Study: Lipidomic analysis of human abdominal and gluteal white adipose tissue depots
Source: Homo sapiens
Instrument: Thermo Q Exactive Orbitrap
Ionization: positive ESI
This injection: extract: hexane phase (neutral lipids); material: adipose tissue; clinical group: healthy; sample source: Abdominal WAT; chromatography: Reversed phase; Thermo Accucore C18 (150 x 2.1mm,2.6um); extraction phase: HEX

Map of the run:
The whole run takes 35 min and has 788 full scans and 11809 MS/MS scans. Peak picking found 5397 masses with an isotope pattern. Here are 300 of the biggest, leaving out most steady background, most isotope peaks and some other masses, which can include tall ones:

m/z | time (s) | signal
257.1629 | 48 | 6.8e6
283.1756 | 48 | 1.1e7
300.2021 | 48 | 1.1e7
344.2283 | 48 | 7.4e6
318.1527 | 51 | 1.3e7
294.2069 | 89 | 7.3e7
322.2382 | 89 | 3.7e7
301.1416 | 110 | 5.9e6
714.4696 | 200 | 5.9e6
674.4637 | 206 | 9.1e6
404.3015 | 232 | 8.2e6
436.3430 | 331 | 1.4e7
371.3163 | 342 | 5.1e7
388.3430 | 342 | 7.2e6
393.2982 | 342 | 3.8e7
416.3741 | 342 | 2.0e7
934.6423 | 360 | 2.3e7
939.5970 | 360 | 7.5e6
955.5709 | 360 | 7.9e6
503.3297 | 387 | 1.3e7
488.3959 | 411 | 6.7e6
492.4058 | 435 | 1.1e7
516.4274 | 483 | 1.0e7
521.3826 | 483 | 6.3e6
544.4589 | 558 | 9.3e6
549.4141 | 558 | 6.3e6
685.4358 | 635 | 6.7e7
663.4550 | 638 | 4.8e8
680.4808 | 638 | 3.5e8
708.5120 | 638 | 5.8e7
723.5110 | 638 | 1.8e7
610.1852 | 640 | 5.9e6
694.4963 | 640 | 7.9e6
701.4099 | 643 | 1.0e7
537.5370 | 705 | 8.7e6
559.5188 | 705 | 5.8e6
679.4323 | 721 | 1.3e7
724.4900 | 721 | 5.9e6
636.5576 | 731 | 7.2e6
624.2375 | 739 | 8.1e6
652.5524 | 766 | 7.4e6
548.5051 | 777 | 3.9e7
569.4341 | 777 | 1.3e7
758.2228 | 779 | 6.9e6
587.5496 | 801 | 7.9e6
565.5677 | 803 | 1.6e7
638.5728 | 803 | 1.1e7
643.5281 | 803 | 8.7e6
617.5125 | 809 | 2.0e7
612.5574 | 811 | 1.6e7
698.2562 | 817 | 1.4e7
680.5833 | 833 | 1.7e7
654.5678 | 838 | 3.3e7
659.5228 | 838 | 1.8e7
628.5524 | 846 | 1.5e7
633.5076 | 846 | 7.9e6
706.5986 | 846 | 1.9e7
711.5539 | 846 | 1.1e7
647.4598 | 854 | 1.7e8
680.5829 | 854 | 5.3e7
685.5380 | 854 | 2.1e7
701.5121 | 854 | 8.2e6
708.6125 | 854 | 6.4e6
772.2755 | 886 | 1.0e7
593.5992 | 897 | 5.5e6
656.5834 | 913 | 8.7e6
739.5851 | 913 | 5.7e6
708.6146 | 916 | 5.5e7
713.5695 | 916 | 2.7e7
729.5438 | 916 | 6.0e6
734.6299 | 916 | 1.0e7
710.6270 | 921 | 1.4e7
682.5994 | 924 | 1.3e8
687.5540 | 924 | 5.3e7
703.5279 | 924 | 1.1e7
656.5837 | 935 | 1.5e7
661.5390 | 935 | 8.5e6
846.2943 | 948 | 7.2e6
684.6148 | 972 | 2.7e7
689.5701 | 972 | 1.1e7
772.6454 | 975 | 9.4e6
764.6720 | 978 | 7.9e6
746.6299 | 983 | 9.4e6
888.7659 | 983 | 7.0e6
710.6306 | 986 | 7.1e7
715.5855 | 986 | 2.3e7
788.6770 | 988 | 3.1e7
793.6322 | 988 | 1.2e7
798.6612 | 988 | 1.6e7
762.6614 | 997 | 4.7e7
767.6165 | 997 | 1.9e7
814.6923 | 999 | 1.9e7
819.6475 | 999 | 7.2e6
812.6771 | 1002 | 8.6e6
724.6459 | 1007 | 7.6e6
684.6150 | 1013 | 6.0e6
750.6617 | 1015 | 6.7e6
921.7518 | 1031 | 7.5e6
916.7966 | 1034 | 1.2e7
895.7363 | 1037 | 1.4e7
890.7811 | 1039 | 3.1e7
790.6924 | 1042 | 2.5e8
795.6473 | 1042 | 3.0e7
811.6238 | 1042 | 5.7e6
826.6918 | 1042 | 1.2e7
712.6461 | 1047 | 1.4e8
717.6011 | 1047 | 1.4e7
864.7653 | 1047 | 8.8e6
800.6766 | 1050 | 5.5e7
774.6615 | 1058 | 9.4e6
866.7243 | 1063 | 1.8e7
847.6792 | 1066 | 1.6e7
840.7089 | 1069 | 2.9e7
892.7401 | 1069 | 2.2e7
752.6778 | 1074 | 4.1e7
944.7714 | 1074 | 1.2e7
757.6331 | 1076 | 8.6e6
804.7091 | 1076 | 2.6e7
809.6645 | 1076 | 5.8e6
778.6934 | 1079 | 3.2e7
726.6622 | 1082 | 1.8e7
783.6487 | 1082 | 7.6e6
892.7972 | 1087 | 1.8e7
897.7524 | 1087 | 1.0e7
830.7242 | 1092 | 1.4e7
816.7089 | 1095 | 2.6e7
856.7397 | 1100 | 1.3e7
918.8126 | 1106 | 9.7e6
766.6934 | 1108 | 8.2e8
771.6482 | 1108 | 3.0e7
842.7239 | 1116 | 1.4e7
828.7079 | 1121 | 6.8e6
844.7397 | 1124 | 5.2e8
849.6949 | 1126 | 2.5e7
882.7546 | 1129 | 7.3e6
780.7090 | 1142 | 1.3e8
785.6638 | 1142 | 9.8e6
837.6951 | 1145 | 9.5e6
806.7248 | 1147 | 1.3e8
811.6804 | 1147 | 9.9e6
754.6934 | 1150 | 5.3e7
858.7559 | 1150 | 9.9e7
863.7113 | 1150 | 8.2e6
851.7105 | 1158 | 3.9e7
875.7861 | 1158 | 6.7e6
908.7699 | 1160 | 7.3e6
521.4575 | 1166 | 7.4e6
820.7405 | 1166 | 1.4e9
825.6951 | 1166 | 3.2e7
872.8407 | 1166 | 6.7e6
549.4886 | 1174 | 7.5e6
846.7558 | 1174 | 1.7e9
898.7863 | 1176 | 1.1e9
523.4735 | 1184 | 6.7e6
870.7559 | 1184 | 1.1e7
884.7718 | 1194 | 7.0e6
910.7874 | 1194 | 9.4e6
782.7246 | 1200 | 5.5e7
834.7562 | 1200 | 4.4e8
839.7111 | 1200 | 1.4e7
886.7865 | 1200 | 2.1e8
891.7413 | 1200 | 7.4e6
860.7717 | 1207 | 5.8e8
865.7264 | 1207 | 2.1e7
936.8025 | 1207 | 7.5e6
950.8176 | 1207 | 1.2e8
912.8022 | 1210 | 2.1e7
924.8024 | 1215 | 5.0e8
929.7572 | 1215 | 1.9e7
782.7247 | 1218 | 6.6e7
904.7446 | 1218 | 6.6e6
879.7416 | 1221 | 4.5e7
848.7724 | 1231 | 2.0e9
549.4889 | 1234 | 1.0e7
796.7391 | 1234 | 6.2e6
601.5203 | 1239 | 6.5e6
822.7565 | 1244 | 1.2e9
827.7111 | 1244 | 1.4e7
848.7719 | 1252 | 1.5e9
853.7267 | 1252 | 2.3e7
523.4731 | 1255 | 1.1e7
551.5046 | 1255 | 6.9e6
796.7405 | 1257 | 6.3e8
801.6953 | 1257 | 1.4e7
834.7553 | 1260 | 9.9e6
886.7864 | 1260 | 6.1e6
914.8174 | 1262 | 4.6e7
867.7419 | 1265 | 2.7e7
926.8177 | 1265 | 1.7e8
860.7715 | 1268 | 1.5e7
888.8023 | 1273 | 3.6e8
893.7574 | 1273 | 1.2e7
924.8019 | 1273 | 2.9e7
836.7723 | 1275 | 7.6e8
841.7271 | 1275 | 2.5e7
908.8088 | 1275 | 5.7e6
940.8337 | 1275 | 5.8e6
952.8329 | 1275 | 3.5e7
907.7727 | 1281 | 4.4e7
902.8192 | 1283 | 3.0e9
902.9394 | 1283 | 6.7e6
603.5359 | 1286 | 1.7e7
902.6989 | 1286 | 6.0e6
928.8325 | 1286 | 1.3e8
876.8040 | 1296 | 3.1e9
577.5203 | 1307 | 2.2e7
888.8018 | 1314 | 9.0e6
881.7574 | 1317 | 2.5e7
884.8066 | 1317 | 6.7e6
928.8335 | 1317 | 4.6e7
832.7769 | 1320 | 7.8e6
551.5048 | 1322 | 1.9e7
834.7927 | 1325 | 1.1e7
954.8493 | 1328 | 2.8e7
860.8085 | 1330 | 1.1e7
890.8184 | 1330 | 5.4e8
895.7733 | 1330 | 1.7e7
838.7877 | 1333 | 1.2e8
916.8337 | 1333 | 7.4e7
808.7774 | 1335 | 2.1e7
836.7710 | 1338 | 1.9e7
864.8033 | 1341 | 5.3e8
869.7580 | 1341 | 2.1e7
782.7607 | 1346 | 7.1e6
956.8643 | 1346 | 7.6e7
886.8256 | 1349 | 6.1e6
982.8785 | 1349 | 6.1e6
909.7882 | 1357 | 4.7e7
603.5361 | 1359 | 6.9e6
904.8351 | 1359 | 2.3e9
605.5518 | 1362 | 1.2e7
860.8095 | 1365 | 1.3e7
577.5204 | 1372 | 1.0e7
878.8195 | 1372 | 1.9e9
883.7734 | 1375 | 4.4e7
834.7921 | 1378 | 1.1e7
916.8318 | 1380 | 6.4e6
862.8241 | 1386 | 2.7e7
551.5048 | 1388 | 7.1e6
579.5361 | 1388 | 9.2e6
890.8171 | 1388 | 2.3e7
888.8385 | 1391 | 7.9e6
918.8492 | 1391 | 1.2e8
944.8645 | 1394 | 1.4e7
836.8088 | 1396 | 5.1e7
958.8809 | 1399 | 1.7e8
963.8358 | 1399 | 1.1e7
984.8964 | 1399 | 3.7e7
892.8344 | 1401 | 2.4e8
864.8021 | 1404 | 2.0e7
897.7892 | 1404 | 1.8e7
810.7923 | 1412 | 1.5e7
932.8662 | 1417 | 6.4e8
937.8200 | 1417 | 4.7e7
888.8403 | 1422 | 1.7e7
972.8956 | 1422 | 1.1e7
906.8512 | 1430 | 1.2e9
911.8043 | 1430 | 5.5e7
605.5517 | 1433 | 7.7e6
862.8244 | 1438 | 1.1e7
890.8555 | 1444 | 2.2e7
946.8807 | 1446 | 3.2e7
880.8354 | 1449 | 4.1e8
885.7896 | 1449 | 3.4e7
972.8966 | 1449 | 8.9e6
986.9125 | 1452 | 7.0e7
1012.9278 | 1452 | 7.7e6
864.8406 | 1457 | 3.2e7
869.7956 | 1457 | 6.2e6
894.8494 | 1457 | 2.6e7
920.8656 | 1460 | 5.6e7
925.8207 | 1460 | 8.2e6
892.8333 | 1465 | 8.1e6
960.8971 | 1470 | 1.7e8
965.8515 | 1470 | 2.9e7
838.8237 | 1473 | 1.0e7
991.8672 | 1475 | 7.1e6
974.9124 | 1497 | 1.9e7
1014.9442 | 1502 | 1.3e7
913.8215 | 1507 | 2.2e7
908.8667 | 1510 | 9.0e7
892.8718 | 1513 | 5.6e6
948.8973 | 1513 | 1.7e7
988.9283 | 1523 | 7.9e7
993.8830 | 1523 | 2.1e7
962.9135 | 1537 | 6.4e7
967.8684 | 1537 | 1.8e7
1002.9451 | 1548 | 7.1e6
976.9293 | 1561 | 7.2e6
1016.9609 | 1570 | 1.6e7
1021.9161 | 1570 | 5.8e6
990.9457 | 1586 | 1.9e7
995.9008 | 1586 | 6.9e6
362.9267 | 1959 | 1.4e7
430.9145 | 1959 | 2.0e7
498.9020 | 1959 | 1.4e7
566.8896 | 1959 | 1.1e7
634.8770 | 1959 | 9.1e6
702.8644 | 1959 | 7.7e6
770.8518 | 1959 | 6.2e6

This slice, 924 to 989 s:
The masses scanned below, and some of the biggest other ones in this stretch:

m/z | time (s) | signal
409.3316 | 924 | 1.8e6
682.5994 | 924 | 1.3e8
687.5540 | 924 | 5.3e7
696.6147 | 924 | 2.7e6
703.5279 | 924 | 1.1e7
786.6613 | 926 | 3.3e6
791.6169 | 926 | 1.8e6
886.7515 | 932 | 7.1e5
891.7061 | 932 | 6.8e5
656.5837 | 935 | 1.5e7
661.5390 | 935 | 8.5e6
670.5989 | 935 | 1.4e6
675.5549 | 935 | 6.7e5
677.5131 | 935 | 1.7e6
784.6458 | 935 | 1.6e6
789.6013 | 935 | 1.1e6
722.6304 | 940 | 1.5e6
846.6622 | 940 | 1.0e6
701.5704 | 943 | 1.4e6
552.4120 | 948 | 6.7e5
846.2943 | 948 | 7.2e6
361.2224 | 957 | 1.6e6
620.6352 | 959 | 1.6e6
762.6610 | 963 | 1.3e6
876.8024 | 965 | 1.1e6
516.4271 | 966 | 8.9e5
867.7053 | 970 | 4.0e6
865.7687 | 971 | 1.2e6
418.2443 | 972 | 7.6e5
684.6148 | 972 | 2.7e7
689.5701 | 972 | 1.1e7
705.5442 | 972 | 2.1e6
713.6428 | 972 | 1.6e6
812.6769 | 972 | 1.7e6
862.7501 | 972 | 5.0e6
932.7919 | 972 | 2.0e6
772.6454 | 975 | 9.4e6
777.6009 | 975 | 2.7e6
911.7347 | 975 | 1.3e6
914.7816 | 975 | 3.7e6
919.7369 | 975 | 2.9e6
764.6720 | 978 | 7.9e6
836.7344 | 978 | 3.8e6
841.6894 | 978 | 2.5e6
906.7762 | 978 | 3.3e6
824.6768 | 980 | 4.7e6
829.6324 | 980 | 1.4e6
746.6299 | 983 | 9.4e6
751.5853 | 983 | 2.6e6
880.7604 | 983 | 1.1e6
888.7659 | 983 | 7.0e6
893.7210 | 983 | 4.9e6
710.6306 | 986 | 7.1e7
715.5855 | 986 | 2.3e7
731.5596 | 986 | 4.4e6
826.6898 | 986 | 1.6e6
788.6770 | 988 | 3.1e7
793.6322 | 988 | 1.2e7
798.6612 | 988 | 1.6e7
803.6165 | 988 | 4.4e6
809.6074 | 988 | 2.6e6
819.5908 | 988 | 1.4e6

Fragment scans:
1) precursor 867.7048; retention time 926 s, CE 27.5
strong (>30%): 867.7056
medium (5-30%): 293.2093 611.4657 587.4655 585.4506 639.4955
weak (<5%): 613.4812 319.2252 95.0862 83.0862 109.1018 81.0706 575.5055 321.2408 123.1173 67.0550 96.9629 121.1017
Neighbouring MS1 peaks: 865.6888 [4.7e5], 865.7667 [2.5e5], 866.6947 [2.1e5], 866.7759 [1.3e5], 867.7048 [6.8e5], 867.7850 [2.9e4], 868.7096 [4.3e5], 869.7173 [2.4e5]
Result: Tentative composition C53H96NaO7+.
Peaks: 67.0550: C5H7+; 81.0706: C6H9+; 83.0862: C6H11+; 95.0862: C7H11+; 109.1018: C8H13+; 293.2093: C16H30NaO3+; 319.2252: C18H32NaO3+; 321.2408: C18H34NaO3+; 585.4506: C35H62NaO5+; 587.4655: C35H64NaO5+; 611.4657: C37H64NaO5+; 613.4812: C37H66NaO5+; 867.7056: C53H96NaO7+ (precursor)

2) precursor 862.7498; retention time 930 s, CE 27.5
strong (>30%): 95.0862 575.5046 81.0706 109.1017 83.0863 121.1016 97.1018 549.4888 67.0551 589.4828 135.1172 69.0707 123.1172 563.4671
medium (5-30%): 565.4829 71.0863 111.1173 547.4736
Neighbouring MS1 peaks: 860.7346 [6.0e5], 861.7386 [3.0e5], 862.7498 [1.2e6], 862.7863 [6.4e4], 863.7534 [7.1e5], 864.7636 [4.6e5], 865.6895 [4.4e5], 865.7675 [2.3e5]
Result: Tentative composition C53H100NO7+.
Peaks: 67.0551: C5H7+; 69.0707: C5H9+; 71.0863: C5H11+; 81.0706: C6H9+; 83.0863: C6H11+; 95.0862: C7H11+; 97.1018: C7H13+; 109.1017: C8H13+; 111.1173: C8H15+; 547.4736: C35H63O4+; 549.4888: C35H65O4+; 575.5046: C37H67O4+

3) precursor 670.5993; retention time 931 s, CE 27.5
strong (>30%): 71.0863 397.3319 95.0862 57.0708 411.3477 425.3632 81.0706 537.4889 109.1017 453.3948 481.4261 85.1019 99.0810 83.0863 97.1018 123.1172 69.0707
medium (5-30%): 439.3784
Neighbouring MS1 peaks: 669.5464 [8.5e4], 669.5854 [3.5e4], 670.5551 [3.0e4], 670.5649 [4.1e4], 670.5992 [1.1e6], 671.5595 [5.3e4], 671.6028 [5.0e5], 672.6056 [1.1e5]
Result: [M+NH4]+ of TG 37:0, C40H76O6 (rule-based lipid annotation).
Peaks: 57.0708: C4H9+; 69.0707: C5H9+; 71.0863: C5H11+; 81.0706: C6H9+; 83.0863: C6H11+; 85.1019: C6H13+; 95.0862: C7H11+; 97.1018: C7H13+; 99.0810: C6H11O+; 109.1017: C8H13+; 397.3319: C24H45O4+; 411.3477: C25H47O4+; 425.3632: C26H49O4+; 453.3948: C28H53O4+; 481.4261: C30H57O4+; 537.4889: C34H65O4+

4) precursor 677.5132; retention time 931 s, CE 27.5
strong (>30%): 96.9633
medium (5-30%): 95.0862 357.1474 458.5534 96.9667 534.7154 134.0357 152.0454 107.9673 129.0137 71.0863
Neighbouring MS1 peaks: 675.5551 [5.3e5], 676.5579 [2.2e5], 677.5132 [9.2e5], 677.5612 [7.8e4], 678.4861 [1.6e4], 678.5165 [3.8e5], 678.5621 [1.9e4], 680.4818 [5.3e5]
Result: Ion formula C39H74KO6+; adduct and structure open. This ion alone may not settle the call. Much of the strong signal is not assigned to this ion.

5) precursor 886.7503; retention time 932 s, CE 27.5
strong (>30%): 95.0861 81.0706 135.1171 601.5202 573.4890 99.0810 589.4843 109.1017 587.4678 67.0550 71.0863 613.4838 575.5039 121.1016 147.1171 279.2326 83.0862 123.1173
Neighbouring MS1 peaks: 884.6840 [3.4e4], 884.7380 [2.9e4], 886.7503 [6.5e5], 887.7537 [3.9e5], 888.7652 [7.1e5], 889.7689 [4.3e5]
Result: Tentative composition C55H100NO7+.
Peaks: 67.0550: C5H7+; 71.0863: C5H11+; 81.0706: C6H9+; 83.0862: C6H11+; 95.0861: C7H11+; 99.0810: C6H11O+; 109.1017: C8H13+; 147.1171: C11H15+; 279.2326: C18H31O2+; 573.4890: C37H65O4+; 587.4678: C37H63O5+; 589.4843: C37H65O5+; 601.5202: C39H69O4+; 613.4838: C39H65O5+

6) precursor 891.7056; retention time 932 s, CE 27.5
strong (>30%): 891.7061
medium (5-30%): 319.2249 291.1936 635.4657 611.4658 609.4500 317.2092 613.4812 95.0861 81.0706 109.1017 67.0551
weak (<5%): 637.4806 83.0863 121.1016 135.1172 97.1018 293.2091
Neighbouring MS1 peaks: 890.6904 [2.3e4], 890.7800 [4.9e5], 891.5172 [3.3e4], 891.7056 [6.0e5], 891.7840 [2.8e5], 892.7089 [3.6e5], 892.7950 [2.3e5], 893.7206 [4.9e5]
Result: Tentative composition C55H96NaO7+.
Peaks: 67.0551: C5H7+; 81.0706: C6H9+; 83.0863: C6H11+; 95.0861: C7H11+; 97.1018: C7H13+; 109.1017: C8H13+; 291.1936: C16H28NaO3+; 317.2092: C18H30NaO3+; 319.2249: C18H32NaO3+; 609.4500: C37H62NaO5+; 611.4658: C37H64NaO5+; 613.4812: C37H66NaO5+; 635.4657: C39H64NaO5+; 891.7061: C55H96NaO7+ (precursor)

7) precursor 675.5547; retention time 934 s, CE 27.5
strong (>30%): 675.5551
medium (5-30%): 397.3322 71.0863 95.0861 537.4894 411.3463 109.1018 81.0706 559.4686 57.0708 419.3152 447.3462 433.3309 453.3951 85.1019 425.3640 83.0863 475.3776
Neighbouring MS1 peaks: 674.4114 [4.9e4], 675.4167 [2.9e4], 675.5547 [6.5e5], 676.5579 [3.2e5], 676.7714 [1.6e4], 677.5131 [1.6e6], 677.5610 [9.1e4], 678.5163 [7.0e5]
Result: Elutes with scan 3, and the two masses fit one molecule, C40H76O6, as [M+NH4]+ there and [M+Na]+ here. That would make the ion C40H76NaO6+.
Peaks: 57.0708: C4H9+; 71.0863: C5H11+; 81.0706: C6H9+; 83.0863: C6H11+; 85.1019: C6H13+; 95.0861: C7H11+; 109.1018: C8H13+; 411.3463: C23H48NaO4+; 419.3152: C24H44NaO4+; 425.3640: C26H49O4+; 433.3309: C25H46NaO4+; 447.3462: C26H48NaO4+; 475.3776: C28H52NaO4+; 675.5551: C40H76NaO6+ (precursor)

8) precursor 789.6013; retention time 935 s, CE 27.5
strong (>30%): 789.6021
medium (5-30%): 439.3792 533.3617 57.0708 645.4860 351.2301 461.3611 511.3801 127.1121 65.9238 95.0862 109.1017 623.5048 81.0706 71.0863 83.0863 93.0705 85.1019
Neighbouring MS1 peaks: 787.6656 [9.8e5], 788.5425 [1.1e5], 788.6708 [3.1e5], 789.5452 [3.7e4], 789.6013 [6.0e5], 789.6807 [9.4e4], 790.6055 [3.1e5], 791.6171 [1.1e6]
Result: Tentative composition C49H82NaO6+.
Peaks: 57.0708: C4H9+; 71.0863: C5H11+; 81.0706: C6H9+; 83.0863: C6H11+; 85.1019: C6H13+; 93.0705: C7H9+; 95.0862: C7H11+; 109.1017: C8H13+; 127.1121: C8H15O+; 351.2301: C22H32NaO2+; 461.3611: C27H50NaO4+; 533.3617: C33H50NaO4+; 789.6021: C49H82NaO6+ (precursor)

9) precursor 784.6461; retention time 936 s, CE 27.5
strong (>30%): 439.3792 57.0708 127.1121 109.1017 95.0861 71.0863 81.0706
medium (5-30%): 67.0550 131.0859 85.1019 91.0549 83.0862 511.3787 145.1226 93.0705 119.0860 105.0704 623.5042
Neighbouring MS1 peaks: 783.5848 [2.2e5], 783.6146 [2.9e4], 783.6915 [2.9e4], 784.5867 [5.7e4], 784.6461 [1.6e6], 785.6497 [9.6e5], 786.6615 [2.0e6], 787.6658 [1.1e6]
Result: Level 3: TG 46:6 | C49H82O6 | [M+NH4]+.
Peaks: 57.0708: C4H9+; 67.0550: C5H7+; 71.0863: C5H11+; 81.0706: C6H9+; 83.0862: C6H11+; 85.1019: C6H13+; 91.0549: C7H7+; 93.0705: C7H9+; 95.0861: C7H11+; 105.0704: C8H9+; 109.1017: C8H13+; 119.0860: C9H11+; 127.1121: C8H15O+; 131.0859: C10H11+; 145.1226: C8H17O2+; 439.3792: C27H51O4+

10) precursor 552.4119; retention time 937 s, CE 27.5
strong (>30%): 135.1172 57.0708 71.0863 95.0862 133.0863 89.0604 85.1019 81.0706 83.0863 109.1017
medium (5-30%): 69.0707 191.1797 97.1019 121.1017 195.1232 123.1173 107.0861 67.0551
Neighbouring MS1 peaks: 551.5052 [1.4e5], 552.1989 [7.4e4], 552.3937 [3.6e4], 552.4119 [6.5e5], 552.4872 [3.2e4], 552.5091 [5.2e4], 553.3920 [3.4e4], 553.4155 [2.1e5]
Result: Tentative composition C28H58NO9+. The call may need more than this one scan.
Peaks: 57.0708: C4H9+; 67.0551: C5H7+; 69.0707: C5H9+; 71.0863: C5H11+; 81.0706: C6H9+; 83.0863: C6H11+; 85.1019: C6H13+; 89.0604: C4H9O2+; 95.0862: C7H11+; 97.1019: C7H13+; 107.0861: C8H11+; 109.1017: C8H13+; 133.0863: C6H13O3+; 191.1797: C14H23+; 195.1232: C8H19O5+

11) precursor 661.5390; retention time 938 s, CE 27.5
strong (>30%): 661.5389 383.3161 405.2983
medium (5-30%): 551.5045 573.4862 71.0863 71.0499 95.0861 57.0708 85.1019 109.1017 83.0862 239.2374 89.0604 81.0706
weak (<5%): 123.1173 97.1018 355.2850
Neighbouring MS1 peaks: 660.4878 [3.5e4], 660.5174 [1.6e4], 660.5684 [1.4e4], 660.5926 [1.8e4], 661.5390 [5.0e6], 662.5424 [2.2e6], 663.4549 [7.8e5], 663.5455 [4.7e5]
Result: Comes out with scan 4, and the two masses fit one molecule, C39H74O6, as [M+K]+ there and [M+Na]+ here. That would make the ion C39H74NaO6+.
Peaks: 57.0708: C4H9+; 71.0499: C4H7O+; 71.0863: C5H11+; 81.0706: C6H9+; 83.0862: C6H11+; 85.1019: C6H13+; 95.0861: C7H11+; 97.1018: C7H13+; 109.1017: C8H13+; 239.2374: C16H31O+; 383.3161: C21H44NaO4+; 405.2983: C23H42NaO4+; 573.4862: C35H66NaO4+; 661.5389: C39H74NaO6+ (precursor)

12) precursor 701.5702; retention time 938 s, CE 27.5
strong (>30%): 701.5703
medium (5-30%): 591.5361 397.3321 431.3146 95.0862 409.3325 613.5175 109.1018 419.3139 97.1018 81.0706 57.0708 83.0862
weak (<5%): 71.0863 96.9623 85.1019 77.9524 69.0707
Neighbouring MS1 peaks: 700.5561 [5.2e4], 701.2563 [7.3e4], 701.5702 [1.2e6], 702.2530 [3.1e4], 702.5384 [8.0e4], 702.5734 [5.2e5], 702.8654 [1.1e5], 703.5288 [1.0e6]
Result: Likely formula C42H78O6 ([M+Na]+, ion C42H78NaO6+). Class: Glycerolipids.
Peaks: 57.0708: C4H9+; 69.0707: C5H9+; 71.0863: C5H11+; 81.0706: C6H9+; 83.0862: C6H11+; 85.1019: C6H13+; 95.0862: C7H11+; 97.1018: C7H13+; 109.1018: C8H13+; 419.3139: C24H44NaO4+; 431.3146: C25H44NaO4+; 701.5703: C42H78NaO6+ (precursor)

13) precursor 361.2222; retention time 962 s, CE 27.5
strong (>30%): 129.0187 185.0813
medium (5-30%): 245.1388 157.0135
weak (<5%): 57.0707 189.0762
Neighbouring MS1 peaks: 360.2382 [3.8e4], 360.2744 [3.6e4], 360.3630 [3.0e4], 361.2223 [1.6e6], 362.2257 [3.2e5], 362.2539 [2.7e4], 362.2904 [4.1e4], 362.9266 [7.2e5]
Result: [M+H]+ of Tributyl citrate (C18H32O7); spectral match. CCCCOC(=O)CC(O)(CC(=O)OCCCC)C(=O)OCCCC. Compound class: Carboxylic acids and derivatives.
Peaks: 57.0707: C4H9+ from *CCCC; 129.0187: C5H5O4+; 157.0135: C6H5O5+; 185.0813: C9H13O4+

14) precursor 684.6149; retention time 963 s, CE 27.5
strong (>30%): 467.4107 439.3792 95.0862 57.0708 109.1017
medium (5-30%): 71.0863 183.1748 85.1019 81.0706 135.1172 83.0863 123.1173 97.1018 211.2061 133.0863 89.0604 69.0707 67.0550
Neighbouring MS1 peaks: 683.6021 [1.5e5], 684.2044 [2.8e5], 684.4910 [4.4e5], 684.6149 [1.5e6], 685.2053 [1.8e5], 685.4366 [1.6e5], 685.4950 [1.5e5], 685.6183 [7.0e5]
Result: triacylglycerol; TG 38:0; C41H78O6; [M+NH4]+.
Peaks: 57.0708: C4H9+; 67.0550: C5H7+; 69.0707: C5H9+; 71.0863: C5H11+; 81.0706: C6H9+; 83.0863: C6H11+; 85.1019: C6H13+; 95.0862: C7H11+; 97.1018: C7H13+; 109.1017: C8H13+; 183.1748: C12H23O+; 211.2061: C14H27O+; 439.3792: C27H51O4+; 467.4107: C29H55O4+

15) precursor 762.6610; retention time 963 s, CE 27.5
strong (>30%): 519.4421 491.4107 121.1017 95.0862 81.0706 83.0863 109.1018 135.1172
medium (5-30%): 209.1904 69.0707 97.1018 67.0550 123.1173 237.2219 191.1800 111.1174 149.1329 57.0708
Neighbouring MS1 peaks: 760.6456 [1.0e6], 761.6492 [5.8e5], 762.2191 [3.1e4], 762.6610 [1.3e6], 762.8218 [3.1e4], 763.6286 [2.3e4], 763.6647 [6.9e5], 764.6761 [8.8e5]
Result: [M+NH4]+ of TG 44:3, C47H84O6 (rule-based lipid annotation).
Peaks: 57.0708: C4H9+; 67.0550: C5H7+; 69.0707: C5H9+; 81.0706: C6H9+; 83.0863: C6H11+; 95.0862: C7H11+; 97.1018: C7H13+; 109.1018: C8H13+; 111.1174: C8H15+; 191.1800: C14H23+; 209.1904: C14H25O+; 237.2219: C16H29O+; 491.4107: C31H55O4+; 519.4421: C33H59O4+

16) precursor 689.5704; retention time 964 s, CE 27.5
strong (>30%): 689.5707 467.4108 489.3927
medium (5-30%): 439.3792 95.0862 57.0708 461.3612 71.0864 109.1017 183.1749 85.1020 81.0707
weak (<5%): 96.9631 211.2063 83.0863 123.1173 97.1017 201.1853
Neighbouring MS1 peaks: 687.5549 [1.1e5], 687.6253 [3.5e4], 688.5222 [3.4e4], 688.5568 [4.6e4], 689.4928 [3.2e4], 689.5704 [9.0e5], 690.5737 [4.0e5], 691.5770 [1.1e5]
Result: Appears at about the same time as scan 14, and the two masses fit one molecule, C41H78O6, as [M+NH4]+ there and [M+Na]+ here. That would make the ion C41H78NaO6+.
Peaks: 57.0708: C4H9+; 71.0864: C5H11+; 81.0707: C6H9+; 83.0863: C6H11+; 85.1020: C6H13+; 95.0862: C7H11+; 97.1017: C7H13+; 109.1017: C8H13+; 183.1749: C12H23O+; 201.1853: C12H25O2+; 211.2063: C14H27O+; 461.3612: C27H50NaO4+; 489.3927: C29H54NaO4+; 689.5707: C41H78NaO6+ (precursor)

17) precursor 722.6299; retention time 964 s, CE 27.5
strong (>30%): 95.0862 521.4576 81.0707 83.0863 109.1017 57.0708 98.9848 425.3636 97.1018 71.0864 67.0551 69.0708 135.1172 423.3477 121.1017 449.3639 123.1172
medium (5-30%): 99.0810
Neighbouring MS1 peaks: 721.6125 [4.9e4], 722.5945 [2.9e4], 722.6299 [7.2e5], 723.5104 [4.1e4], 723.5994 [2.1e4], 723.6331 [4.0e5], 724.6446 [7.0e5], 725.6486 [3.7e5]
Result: triacylglycerol; TG 41:2; C44H80O6; [M+NH4]+.
Peaks: 57.0708: C4H9+; 67.0551: C5H7+; 69.0708: C5H9+; 71.0864: C5H11+; 81.0707: C6H9+; 83.0863: C6H11+; 95.0862: C7H11+; 97.1018: C7H13+; 99.0810: C6H11O+; 109.1017: C8H13+; 423.3477: C26H47O4+; 425.3636: C26H49O4+; 449.3639: C28H49O4+; 521.4576: C33H61O4+

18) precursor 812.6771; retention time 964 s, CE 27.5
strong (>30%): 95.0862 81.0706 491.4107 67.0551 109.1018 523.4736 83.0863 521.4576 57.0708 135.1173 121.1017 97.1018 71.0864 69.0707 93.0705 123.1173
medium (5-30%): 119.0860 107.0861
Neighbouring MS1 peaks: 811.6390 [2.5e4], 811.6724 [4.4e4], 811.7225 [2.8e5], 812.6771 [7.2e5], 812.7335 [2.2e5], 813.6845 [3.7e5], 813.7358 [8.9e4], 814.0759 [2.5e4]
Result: Likely formula C51H86O6 ([M+NH4]+, ion C51H90NO6+). Class: Glycerolipids.
Peaks: 57.0708: C4H9+; 67.0551: C5H7+; 69.0707: C5H9+; 71.0864: C5H11+; 81.0706: C6H9+; 83.0863: C6H11+; 93.0705: C7H9+; 95.0862: C7H11+; 97.1018: C7H13+; 107.0861: C8H11+; 109.1018: C8H13+; 119.0860: C9H11+; 491.4107: C31H55O4+; 521.4576: C33H61O4+; 523.4736: C33H63O4+

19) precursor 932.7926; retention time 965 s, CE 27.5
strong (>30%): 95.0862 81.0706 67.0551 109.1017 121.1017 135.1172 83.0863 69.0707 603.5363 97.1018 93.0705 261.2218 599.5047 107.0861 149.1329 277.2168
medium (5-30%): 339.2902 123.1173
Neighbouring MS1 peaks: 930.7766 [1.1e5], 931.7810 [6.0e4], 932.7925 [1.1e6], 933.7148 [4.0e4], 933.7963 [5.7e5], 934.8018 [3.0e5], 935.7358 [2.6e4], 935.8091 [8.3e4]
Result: Tentative composition C57H106NO8+.
Peaks: 67.0551: C5H7+; 69.0707: C5H9+; 81.0706: C6H9+; 83.0863: C6H11+; 93.0705: C7H9+; 95.0862: C7H11+; 97.1018: C7H13+; 107.0861: C8H11+; 109.1017: C8H13+; 261.2218: C18H29O+; 277.2168: C18H29O2+; 339.2902: C21H39O3+; 599.5047: C39H67O4+; 603.5363: C39H71O4+

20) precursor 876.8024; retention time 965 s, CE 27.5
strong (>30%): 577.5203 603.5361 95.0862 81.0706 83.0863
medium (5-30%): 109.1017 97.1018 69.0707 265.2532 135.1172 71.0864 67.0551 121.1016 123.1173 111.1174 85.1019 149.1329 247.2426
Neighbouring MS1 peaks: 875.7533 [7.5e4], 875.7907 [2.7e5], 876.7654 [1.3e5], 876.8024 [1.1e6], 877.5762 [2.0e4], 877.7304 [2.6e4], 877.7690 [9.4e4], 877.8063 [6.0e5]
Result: [M+NH4]+ of TG 52:2, C55H102O6 (rule-based lipid annotation). Sum composition; the individual chains are not resolved.
Peaks: 67.0551: C5H7+; 69.0707: C5H9+; 71.0864: C5H11+; 81.0706: C6H9+; 83.0863: C6H11+; 85.1019: C6H13+; 95.0862: C7H11+; 97.1018: C7H13+; 109.1017: C8H13+; 111.1174: C8H15+; 247.2426: C18H31+; 265.2532: C18H33O+; 577.5203: C37H69O4+; 603.5361: C39H71O4+

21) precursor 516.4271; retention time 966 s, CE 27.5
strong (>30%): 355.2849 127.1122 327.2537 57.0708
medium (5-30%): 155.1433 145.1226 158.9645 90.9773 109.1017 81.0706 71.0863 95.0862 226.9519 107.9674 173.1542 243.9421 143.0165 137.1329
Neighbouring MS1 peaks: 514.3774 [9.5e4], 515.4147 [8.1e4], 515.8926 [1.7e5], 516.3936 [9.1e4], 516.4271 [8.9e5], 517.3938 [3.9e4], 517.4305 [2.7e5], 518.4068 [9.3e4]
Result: Likely formula C29H54O6 ([M+NH4]+, ion C29H58NO6+). Class: Glycerolipids.
Peaks: 57.0708: C4H9+; 71.0863: C5H11+; 81.0706: C6H9+; 95.0862: C7H11+; 109.1017: C8H13+; 127.1122: C8H15O+; 145.1226: C8H17O2+; 155.1433: C10H19O+; 173.1542: C10H21O2+; 327.2537: C19H35O4+; 355.2849: C21H39O4+

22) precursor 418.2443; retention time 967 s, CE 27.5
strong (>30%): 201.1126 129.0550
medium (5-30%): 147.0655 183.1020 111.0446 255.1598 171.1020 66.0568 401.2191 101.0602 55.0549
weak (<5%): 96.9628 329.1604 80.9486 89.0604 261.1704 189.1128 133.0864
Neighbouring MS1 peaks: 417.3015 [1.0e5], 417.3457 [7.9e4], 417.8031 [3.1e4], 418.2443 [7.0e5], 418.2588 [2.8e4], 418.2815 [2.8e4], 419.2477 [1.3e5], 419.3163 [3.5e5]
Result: Ion formula C20H36NO8+; adduct and structure open.
Peaks: 55.0549: C4H7+; 101.0602: C5H9O2+; 111.0446: C6H7O2+; 129.0550: C6H9O3+; 147.0655: C6H11O4+; 171.1020: C9H15O3+; 183.1020: C10H15O3+; 201.1126: C10H17O4+; 255.1598: C14H23O4+; 401.2191: C20H33O8+

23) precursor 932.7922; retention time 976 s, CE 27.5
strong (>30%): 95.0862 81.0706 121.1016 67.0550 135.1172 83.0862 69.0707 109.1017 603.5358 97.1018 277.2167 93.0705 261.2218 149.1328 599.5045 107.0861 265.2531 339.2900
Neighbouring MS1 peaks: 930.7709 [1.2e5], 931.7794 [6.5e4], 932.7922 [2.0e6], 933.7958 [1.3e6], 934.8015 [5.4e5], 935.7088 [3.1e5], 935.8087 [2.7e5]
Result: Tentative composition C57H106NO8+.
Peaks: 67.0550: C5H7+; 69.0707: C5H9+; 81.0706: C6H9+; 83.0862: C6H11+; 93.0705: C7H9+; 95.0862: C7H11+; 97.1018: C7H13+; 107.0861: C8H11+; 109.1017: C8H13+; 261.2218: C18H29O+; 265.2531: C18H33O+; 277.2167: C18H29O2+; 339.2900: C21H39O3+; 599.5045: C39H67O4+; 603.5358: C39H71O4+

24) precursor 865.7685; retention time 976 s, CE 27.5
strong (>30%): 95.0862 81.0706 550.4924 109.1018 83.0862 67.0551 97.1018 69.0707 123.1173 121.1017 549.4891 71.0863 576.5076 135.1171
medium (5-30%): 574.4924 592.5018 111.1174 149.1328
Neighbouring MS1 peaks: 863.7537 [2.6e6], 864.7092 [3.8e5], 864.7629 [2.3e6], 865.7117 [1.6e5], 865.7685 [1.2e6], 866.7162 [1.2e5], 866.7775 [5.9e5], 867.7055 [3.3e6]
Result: Tentative composition C53H102NO7+.

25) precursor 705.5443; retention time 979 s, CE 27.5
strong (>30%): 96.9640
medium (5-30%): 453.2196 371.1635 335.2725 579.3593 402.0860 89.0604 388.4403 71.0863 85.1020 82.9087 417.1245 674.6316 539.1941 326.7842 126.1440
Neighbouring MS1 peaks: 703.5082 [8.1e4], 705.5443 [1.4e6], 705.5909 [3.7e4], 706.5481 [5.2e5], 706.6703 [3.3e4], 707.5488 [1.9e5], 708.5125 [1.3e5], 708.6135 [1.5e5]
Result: This mass peaks at the same time as that of scan 14, and together they fit one molecule, C41H78O6, as [M+NH4]+ there and [M+K]+ here. The ion is then C41H78KO6+.

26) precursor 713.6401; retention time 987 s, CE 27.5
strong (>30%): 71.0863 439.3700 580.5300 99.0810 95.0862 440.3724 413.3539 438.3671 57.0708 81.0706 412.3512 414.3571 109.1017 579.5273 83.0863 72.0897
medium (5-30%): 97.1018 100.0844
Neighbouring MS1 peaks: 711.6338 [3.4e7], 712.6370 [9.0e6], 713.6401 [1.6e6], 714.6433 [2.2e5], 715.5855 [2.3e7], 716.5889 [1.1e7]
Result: Low-mass fragments fit 109.1017 C8H13+, 99.0810 C6H11O+, 97.1018 C7H13+, 95.0862 C7H11+, 83.0863 C6H11+, 81.0706 C6H9+, 71.0863 C5H11+, 57.0708 C4H9+.

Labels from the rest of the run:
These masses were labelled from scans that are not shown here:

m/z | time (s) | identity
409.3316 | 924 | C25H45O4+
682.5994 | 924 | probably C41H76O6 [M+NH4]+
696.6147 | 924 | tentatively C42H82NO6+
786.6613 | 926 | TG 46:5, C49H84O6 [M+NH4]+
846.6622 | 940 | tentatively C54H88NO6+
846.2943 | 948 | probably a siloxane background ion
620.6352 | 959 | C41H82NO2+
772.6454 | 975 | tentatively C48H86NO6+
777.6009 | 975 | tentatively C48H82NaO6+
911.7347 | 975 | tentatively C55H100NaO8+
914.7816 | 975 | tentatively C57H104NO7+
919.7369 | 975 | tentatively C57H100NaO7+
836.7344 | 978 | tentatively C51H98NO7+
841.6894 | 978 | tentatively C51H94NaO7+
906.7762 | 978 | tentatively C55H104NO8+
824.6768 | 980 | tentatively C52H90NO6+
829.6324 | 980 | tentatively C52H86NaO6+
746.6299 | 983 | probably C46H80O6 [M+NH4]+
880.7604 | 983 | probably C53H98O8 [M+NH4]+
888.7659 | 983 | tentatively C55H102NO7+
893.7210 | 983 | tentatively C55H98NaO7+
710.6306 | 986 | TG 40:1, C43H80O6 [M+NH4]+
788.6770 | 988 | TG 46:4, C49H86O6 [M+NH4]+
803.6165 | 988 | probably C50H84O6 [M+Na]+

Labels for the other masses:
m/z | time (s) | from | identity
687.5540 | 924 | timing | probably [M+Na]+ of the molecule that gives 682.5994 (C41H76O6)
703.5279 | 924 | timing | probably [M+K]+ of the molecule that gives 682.5994 (C41H76O6)
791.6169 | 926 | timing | probably [M+Na]+ of the molecule that gives 786.6613 (TG 46:5)
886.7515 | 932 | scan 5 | tentatively C55H100NO7+
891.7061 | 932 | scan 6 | tentatively C55H96NaO7+
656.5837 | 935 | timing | probably [M+NH4]+ of the molecule that gives 661.5390 (C39H74O6)
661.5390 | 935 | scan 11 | probably C39H74O6 [M+Na]+
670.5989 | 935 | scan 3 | TG 37:0, C40H76O6 [M+NH4]+
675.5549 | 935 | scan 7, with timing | probably [M+Na]+ of the molecule that gives 670.5989 (TG 37:0)
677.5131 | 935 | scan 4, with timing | probably [M+K]+ of the molecule that gives 661.5390 (C39H74O6)
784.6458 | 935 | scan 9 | TG 46:6, C49H82O6 [M+NH4]+
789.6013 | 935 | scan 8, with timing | probably [M+Na]+ of the molecule that gives 784.6458 (TG 46:6)
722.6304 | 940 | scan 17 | TG 41:2, C44H80O6 [M+NH4]+
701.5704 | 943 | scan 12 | probably C42H78O6 [M+Na]+
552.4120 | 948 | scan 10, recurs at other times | tentatively C28H58NO9+ (perhaps background, or a peak's tail)
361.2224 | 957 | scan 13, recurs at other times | putatively Tributyl citrate, C18H32O7 [M+H]+, usually a lab contaminant (perhaps background, or a peak's tail)
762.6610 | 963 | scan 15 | TG 44:3, C47H84O6 [M+NH4]+
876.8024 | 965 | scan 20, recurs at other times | TG 52:2, C55H102O6 [M+NH4]+ (perhaps background, or a peak's tail)
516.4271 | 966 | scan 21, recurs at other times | probably C29H54O6 [M+NH4]+ (perhaps background, or a peak's tail)
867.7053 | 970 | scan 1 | tentatively C53H96NaO7+
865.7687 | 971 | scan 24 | perhaps an isotope peak of C53H102NO7+
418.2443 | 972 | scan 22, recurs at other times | C20H36NO8+ (perhaps background, or a peak's tail)
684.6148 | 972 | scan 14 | TG 38:0, C41H78O6 [M+NH4]+
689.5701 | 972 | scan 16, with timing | probably [M+Na]+ of the molecule that gives 684.6148 (TG 38:0)
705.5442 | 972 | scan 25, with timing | probably [M+K]+ of the molecule that gives 684.6148 (TG 38:0)
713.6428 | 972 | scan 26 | not assigned
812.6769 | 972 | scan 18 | probably C51H86O6 [M+NH4]+
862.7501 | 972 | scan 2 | tentatively C53H100NO7+
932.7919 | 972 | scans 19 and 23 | tentatively C57H106NO8+
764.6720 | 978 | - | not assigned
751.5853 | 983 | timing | probably [M+Na]+ of the molecule that gives 746.6299 (C46H80O6)
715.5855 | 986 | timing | probably [M+Na]+ of the molecule that gives 710.6306 (TG 40:1)
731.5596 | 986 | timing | probably [M+K]+ of the molecule that gives 710.6306 (TG 40:1)
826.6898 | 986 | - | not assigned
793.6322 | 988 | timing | probably [M+Na]+ of the molecule that gives 788.6770 (TG 46:4)
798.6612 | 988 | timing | probably [M+NH4]+ of the molecule that gives 803.6165 (C50H84O6)
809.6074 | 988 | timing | probably [M+K]+ of the molecule that gives 788.6770 (TG 46:4)
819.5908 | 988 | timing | probably [M+K]+ of the molecule that gives 803.6165 (C50H84O6)

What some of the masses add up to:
- At 924 s, 3 masses probably come from one molecule, C41H76O6: 682.5994 [M+NH4]+, 687.5540 [M+Na]+ and 703.5279 [M+K]+.
- At 926 s, 2 masses probably come from one molecule, TG 46:5 (C49H84O6): 786.6613 [M+NH4]+ and 791.6169 [M+Na]+.
- At 935 s, 2 masses probably come from one molecule, TG 46:6 (C49H82O6): 784.6458 [M+NH4]+ and 789.6013 [M+Na]+.
- At 935 s, 2 masses probably come from one molecule, TG 37:0 (C40H76O6): 670.5989 [M+NH4]+ and 675.5549 [M+Na]+.
- At 935 s, 3 masses probably come from one molecule, C39H74O6: 661.5390 [M+Na]+, 656.5837 [M+NH4]+ and 677.5131 [M+K]+.
- At 972 s, 3 masses probably come from one molecule, TG 38:0 (C41H78O6): 684.6148 [M+NH4]+, 689.5701 [M+Na]+ and 705.5442 [M+K]+.
- At 983 s, 2 masses probably come from one molecule, C46H80O6: 746.6299 [M+NH4]+ and 751.5853 [M+Na]+.
- At 986 s, 3 masses probably come from one molecule, TG 40:1 (C43H80O6): 710.6306 [M+NH4]+, 715.5855 [M+Na]+ and 731.5596 [M+K]+.
- At 988 s, 3 masses probably come from one molecule, TG 46:4 (C49H86O6): 788.6770 [M+NH4]+, 793.6322 [M+Na]+ and 809.6074 [M+K]+.
- At 988 s, 3 masses probably come from one molecule, C50H84O6: 803.6165 [M+Na]+, 798.6612 [M+NH4]+ and 819.5908 [M+K]+.